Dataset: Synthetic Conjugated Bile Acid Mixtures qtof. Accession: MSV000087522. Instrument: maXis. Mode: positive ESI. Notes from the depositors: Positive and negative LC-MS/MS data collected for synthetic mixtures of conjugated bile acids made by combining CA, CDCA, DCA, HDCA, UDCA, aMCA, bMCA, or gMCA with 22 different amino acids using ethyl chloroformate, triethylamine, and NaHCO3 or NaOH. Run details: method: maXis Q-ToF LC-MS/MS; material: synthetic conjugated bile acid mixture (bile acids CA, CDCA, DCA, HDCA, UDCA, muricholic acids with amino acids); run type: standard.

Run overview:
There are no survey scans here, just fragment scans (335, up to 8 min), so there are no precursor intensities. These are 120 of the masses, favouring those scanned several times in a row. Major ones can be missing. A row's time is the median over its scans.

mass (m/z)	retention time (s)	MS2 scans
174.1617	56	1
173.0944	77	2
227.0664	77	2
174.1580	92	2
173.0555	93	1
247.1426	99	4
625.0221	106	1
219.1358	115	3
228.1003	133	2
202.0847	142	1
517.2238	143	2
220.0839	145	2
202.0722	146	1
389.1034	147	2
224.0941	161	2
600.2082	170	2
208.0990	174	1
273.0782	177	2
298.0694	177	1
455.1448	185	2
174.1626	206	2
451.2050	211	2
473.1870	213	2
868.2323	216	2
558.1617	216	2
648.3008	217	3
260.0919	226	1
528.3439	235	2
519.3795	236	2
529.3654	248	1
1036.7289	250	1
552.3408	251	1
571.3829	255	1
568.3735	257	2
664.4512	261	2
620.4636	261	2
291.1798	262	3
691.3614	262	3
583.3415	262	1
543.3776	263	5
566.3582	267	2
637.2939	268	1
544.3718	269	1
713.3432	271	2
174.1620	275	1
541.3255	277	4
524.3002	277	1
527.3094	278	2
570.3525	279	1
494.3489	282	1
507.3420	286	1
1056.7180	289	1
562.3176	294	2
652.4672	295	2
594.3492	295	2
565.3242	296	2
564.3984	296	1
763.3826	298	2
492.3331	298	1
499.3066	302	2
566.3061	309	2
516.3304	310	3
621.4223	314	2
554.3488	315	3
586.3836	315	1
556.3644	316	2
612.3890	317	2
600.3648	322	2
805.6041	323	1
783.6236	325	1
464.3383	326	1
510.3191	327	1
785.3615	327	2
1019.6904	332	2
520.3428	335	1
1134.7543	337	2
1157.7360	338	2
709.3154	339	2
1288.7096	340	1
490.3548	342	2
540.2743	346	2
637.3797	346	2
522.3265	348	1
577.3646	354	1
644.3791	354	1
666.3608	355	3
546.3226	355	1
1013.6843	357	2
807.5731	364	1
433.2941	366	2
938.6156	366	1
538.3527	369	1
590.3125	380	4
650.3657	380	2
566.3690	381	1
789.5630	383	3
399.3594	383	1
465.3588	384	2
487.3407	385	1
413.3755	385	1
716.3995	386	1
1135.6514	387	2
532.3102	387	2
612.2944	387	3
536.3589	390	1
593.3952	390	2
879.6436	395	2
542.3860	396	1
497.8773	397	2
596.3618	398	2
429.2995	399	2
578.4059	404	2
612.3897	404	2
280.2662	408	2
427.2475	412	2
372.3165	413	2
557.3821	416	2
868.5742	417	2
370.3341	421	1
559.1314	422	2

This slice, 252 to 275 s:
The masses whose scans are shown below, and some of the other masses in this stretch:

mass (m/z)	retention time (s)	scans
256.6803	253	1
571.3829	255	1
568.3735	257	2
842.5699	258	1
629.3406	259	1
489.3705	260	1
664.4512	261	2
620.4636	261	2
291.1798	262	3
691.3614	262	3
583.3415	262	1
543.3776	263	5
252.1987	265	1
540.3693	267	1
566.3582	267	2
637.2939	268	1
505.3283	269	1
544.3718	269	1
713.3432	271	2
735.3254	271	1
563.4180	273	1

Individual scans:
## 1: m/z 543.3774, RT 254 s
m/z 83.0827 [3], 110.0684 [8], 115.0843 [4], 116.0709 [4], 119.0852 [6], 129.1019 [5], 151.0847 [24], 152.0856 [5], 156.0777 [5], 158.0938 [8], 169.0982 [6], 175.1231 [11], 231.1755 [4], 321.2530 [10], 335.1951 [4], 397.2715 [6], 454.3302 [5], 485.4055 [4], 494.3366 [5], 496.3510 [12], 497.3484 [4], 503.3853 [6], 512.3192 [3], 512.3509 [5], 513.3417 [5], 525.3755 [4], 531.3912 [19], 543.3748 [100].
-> Ion C30H52N2NaO5+, likely [M+Na]+ of C30H52N2O5; structure open. Likely class: Steroids and steroid derivatives. A better scan would help confirm this.
Candidates for C30H52N2O5 [M+Na]+, with the chance of each:
- CC(CCC(=O)NCCCCC(N)C(=O)O)C1CCC2C3CCC4CC(O)CCC4(C)C3CC(O)C12C: 0.06
- Lys-DCA, CC(CCC(=O)NC(CCCCN)C(=O)O)C1CCC2C3CCC4CC(O)CCC4(C)C3CC(O)C12C: 0.04
- not listed: 0.90

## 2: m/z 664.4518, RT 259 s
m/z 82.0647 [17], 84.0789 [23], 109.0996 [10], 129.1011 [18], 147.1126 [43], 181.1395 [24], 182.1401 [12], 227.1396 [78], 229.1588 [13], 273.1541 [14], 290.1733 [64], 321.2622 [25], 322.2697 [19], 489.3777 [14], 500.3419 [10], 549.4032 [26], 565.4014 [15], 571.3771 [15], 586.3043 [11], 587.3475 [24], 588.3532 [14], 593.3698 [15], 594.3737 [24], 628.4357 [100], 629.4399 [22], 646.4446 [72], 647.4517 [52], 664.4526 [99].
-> Neutral losses: H2O to 646.4446, 2 H2O to 628.4357.

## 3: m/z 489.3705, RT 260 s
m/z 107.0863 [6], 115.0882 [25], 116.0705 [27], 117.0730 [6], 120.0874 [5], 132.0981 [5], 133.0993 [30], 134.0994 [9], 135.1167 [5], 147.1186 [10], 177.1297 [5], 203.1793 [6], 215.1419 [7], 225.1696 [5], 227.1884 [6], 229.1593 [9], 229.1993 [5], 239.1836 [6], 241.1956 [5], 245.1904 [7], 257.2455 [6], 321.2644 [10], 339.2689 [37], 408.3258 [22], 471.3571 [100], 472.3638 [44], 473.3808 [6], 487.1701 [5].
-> Composition C29H49N2O4+; not identified further. Likely class: Steroids and steroid derivatives.

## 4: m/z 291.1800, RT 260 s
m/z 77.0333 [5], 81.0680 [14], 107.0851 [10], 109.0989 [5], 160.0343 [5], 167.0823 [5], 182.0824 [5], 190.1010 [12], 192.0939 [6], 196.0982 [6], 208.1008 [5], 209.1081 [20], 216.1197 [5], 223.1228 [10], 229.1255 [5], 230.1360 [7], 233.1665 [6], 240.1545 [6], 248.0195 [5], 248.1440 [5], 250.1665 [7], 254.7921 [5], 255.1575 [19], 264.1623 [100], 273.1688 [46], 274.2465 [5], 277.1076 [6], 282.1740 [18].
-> Neutral losses: H2O to 273.1688, 2 H2O to 255.1575.

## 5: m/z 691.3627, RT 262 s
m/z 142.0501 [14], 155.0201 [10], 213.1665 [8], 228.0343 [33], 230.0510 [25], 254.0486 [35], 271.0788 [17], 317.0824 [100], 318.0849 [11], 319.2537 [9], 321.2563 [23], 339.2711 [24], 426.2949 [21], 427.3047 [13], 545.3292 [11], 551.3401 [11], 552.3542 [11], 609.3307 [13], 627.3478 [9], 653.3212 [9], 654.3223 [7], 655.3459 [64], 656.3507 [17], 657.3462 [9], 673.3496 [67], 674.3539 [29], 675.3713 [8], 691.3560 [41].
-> Neutral losses: H2O to 673.3496, 2 H2O to 655.3459. Candidate ion formulas, none certain: C39H51N2O9+ 0.18.

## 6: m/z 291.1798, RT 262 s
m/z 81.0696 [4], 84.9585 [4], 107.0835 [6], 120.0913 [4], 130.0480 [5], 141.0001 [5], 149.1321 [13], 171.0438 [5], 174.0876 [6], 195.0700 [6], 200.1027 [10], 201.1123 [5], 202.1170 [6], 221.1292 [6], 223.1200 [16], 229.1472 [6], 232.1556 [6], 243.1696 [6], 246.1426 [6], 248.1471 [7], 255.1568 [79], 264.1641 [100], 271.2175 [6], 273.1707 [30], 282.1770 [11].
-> Neutral losses: H2O to 273.1707, 2 H2O to 255.1568.

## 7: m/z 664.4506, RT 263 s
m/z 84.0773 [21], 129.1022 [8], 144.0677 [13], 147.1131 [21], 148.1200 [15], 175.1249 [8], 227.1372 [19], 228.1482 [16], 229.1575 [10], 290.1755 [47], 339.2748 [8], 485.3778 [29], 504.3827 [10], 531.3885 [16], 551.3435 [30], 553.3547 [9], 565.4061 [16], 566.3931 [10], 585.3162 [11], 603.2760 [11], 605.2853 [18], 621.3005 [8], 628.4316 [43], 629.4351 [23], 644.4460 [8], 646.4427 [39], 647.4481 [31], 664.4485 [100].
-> Neutral losses: H2O to 646.4427, HF to 644.4460, 2 H2O to 628.4316.

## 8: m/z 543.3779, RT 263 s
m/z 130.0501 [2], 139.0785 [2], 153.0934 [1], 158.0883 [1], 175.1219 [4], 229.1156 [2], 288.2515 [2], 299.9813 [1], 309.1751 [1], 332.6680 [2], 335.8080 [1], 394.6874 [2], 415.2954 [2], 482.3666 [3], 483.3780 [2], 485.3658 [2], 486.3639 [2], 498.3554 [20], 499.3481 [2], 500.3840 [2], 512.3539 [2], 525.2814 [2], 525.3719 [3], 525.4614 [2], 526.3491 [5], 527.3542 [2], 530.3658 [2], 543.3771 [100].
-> Neutral losses: NH3 to 526.3491, H2O to 525.3719, CH3NO to 498.3554. Ion formula probably C30H52N2NaO5+. Likely class: Steroids and steroid derivatives.
Candidates for C30H52N2O5 [M+Na]+, with the chance of each:
- Lys-CDCA, CC(CCC(=O)NC(CCCCN)C(=O)O)C1CCC2C3C(O)CC4CC(O)CCC4(C)C3CCC12C: 0.11
- CC(CCC(=O)NCCCCC(N)C(=O)O)C1CCC2C3CCC4CC(O)CCC4(C)C3CC(O)C12C: 0.07
- CC(CCCC(=O)NC(CCCN)C(=O)O)C1CCC2C3C(O)CC4CC(O)CCC4(C)C3CCC12C (in silico): 0.04
- not listed: 0.78

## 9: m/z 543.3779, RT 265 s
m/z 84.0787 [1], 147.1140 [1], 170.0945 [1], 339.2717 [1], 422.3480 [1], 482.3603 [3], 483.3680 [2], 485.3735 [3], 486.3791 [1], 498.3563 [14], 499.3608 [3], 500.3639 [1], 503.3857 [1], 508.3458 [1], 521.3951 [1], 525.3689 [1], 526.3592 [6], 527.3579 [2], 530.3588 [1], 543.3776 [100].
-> Neutral losses: CH3NO to 498.3563. Ion C30H52N2NaO5+, likely [M+Na]+ of C30H52N2O5; structure open. Likely class: Steroids and steroid derivatives.
Candidates for C30H52N2O5 [M+Na]+, with the chance of each:
- CC(CCC(=O)NCCCCC(N)C(=O)O)C1CCC2C3CCC4CC(O)CCC4(C)C3CC(O)C12C: 0.21
- Lys-CDCA, CC(CCC(=O)NC(CCCCN)C(=O)O)C1CCC2C3C(O)CC4CC(O)CCC4(C)C3CCC12C: 0.17
- Lys-DCA, CC(CCC(=O)NC(CCCCN)C(=O)O)C1CCC2C3CCC4CC(O)CCC4(C)C3CC(O)C12C: 0.11
- not listed: 0.51

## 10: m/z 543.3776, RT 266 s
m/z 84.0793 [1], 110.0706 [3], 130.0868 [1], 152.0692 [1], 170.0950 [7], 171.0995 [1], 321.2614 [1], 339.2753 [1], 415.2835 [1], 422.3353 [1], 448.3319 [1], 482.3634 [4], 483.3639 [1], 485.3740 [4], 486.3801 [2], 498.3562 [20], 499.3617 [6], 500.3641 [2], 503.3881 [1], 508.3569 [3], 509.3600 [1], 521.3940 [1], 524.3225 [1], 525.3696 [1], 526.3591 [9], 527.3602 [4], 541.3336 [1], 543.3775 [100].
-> Neutral losses: CH3NO to 498.3562. Assigned product ions: 498.3562 C29H49NNaO4+, 170.0950 C10H13NNa+. [M+Na]+ of C30H52N2O5; probably Lys-CDCA, CC(CCC(=O)NC(CCCCN)C(=O)O)C1CCC2C3C(O)CC4CC(O)CCC4(C)C3CCC12C or a near isomer. Likely class: Steroids and steroid derivatives.

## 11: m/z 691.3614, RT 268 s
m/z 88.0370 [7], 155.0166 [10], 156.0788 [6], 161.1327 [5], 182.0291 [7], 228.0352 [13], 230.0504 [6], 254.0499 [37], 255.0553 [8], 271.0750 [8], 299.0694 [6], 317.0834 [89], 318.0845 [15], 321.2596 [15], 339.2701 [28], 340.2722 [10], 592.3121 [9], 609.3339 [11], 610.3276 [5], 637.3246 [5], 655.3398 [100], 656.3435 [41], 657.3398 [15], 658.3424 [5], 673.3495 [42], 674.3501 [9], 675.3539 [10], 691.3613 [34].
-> Neutral losses: H2O to 673.3495, 2 H2O to 655.3398.

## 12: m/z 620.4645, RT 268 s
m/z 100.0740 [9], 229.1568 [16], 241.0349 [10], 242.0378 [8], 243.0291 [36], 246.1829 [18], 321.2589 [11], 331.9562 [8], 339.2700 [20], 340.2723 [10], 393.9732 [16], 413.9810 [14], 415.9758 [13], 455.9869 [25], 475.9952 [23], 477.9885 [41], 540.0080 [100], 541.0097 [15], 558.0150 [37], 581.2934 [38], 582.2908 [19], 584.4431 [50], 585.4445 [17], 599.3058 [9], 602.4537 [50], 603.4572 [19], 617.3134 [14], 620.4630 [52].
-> Neutral losses: H2O to 602.4537, 2 H2O to 584.4431. Ion formula probably C35H62N3O6+. Some main peaks are unassigned, so the spectrum may be mixed.

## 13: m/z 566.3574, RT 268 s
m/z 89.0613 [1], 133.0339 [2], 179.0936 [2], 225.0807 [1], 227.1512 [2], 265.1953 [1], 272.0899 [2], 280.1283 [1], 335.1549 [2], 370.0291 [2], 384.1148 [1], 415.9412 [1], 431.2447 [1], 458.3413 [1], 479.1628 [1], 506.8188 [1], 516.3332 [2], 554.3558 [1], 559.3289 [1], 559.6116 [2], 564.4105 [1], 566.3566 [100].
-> Composition C31H49N3NaO5+; not identified further. This ion alone may not settle the call.

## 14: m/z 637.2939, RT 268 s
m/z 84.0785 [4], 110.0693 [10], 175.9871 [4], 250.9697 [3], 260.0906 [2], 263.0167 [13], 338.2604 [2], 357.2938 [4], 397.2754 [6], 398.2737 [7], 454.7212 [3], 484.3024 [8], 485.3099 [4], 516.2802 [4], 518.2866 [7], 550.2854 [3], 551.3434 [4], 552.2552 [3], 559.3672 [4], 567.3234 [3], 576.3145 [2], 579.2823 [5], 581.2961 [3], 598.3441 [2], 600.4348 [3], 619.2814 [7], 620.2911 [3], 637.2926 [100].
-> Neutral losses: H2O to 619.2814. Ion formula probably C30H50N2NaO7S2+. This ion alone may not settle the call.

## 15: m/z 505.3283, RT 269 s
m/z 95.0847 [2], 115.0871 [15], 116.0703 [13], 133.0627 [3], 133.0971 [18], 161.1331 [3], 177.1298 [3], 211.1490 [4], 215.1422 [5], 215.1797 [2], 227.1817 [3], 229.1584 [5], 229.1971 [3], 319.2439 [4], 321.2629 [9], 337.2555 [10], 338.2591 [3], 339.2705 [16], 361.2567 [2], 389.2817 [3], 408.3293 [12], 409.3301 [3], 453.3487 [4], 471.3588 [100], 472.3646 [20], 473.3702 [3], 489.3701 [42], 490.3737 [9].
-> Fragments with one fitting formula: 116.0703 C5H10NO2+, 115.0871 C5H11N2O+.

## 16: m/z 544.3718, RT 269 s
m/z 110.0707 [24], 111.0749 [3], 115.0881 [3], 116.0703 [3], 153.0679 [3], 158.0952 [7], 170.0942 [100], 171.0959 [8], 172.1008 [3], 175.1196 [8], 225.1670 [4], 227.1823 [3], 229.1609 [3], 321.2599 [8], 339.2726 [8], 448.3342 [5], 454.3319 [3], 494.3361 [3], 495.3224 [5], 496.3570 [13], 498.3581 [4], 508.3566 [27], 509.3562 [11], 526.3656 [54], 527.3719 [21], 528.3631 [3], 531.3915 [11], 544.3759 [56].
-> Assigned ions: 526.3656 C31H48N3O4+, 170.0942 C7H12N3O2+. Ion C31H50N3O5+, likely [M+H]+ of C31H49N3O5; structure open. Likely class: Steroids and steroid derivatives.
Candidates for C31H49N3O5 [M+H]+, with the chance of each:
- COC(=O)C(Cc1cnc[nH]1)NC(=O)CCC(C)C1CCC2C3C(O)CC4CC(O)CCC4(C)C3CCC12C (in silico): 0.08
- COC(=O)C(Cc1cnc[nH]1)NC(=O)CCC(C)C1CCC2C3CC(O)C4CC(O)CCC4(C)C3CCC12C (in silico): 0.08
- not listed: 0.84

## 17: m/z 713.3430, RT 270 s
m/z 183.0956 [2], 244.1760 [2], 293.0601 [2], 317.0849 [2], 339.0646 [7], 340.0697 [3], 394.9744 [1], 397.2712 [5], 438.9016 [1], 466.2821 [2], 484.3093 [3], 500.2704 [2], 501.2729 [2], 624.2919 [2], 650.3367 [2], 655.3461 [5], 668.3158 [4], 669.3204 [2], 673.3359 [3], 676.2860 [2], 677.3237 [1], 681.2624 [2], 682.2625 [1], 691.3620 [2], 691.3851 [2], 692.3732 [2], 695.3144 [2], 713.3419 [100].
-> Neutral losses: 2 H2O to 677.3237.

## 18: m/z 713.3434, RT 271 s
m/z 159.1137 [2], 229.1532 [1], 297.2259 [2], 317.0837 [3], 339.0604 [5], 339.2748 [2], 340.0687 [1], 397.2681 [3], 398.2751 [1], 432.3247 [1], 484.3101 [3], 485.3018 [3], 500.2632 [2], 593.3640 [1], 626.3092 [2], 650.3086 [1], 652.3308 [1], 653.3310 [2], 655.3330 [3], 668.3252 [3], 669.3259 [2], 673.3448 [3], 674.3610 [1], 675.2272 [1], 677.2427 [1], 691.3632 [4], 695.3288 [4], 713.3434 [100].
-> Neutral losses: H2O to 695.3288, CH3NO to 668.3252.

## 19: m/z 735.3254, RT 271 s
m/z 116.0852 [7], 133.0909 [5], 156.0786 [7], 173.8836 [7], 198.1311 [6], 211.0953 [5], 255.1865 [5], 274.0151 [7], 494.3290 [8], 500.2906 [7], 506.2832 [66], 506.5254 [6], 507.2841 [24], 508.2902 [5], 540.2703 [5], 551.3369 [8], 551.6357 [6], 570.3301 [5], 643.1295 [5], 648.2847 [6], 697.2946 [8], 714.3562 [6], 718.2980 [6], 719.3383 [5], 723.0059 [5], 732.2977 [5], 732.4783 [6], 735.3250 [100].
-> Candidate ion formulas, none certain: C38H47N4O11+ 0.11; C43H47N2O9+ 0.11.

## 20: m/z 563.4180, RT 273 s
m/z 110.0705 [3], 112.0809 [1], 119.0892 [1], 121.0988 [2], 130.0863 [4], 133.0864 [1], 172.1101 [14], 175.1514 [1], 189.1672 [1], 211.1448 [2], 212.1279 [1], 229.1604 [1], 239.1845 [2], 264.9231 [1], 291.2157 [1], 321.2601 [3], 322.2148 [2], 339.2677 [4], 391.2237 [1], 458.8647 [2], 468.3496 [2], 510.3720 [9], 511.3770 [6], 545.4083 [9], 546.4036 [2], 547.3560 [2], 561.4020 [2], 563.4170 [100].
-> Assigned ions: 545.4083 C31H53N4O4+, 510.3720 C31H48N3O3+, 130.0863 C6H12NO2+. Ion C31H55N4O5+, likely [M+H]+ of C31H54N4O5; structure open. Likely class: Steroids and steroid derivatives.
Candidates for C31H54N4O5 [M+H]+, with the chance of each:
- CC(CCC(=O)NC(CCCCNC(=N)N)C(=O)O)C1CCC2C3CCC4CC(O)CCC4(C)C3CC(O)C12C (in silico): 0.07
- COC(=O)C(CCCNC(=N)N)NC(=O)CCC(C)C1CCC2C3C(O)CC4CC(O)CCC4(C)C3CCC12C (in silico): 0.05
- CC(CCC(=O)NC(CCCCNC(=N)N)C(=O)O)C1CCC2C3C(O)CC4CC(O)CCC4(C)C3CCC12C (in silico): 0.04
- COC(=O)C(CCCNC(=N)N)NC(=O)CCC(C)C1CCC2C3CCC4CC(O)CCC4(C)C3CC(O)C12C (in silico): 0.03
- not listed: 0.81

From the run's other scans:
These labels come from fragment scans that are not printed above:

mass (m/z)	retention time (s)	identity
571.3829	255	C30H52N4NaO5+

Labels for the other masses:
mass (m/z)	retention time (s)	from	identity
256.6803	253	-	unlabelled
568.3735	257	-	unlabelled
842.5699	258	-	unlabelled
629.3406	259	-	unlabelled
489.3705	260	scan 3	C29H49N2O4+
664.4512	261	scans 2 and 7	unlabelled
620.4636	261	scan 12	tentatively C35H62N3O6+ (the spectrum may be mixed)
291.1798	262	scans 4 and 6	unlabelled
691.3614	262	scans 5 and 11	unlabelled
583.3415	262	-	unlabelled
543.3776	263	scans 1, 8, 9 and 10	likely Lys-CDCA or an isomer, C30H52N2O5 [M+Na]+
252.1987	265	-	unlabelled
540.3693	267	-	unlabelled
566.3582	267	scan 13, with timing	probably [M+Na]+ of the molecule that gives 544.3718 (C31H49N3O5)
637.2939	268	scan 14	tentatively C30H50N2NaO7S2+
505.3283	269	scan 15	unlabelled
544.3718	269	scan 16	probably C31H49N3O5 [M+H]+
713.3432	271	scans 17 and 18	unlabelled
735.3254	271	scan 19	unlabelled
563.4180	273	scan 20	probably C31H54N4O5 [M+H]+

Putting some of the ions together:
- At 269 s, 2 masses probably come from one molecule, C31H49N3O5: 544.3718 [M+H]+ and 566.3582 [M+Na]+.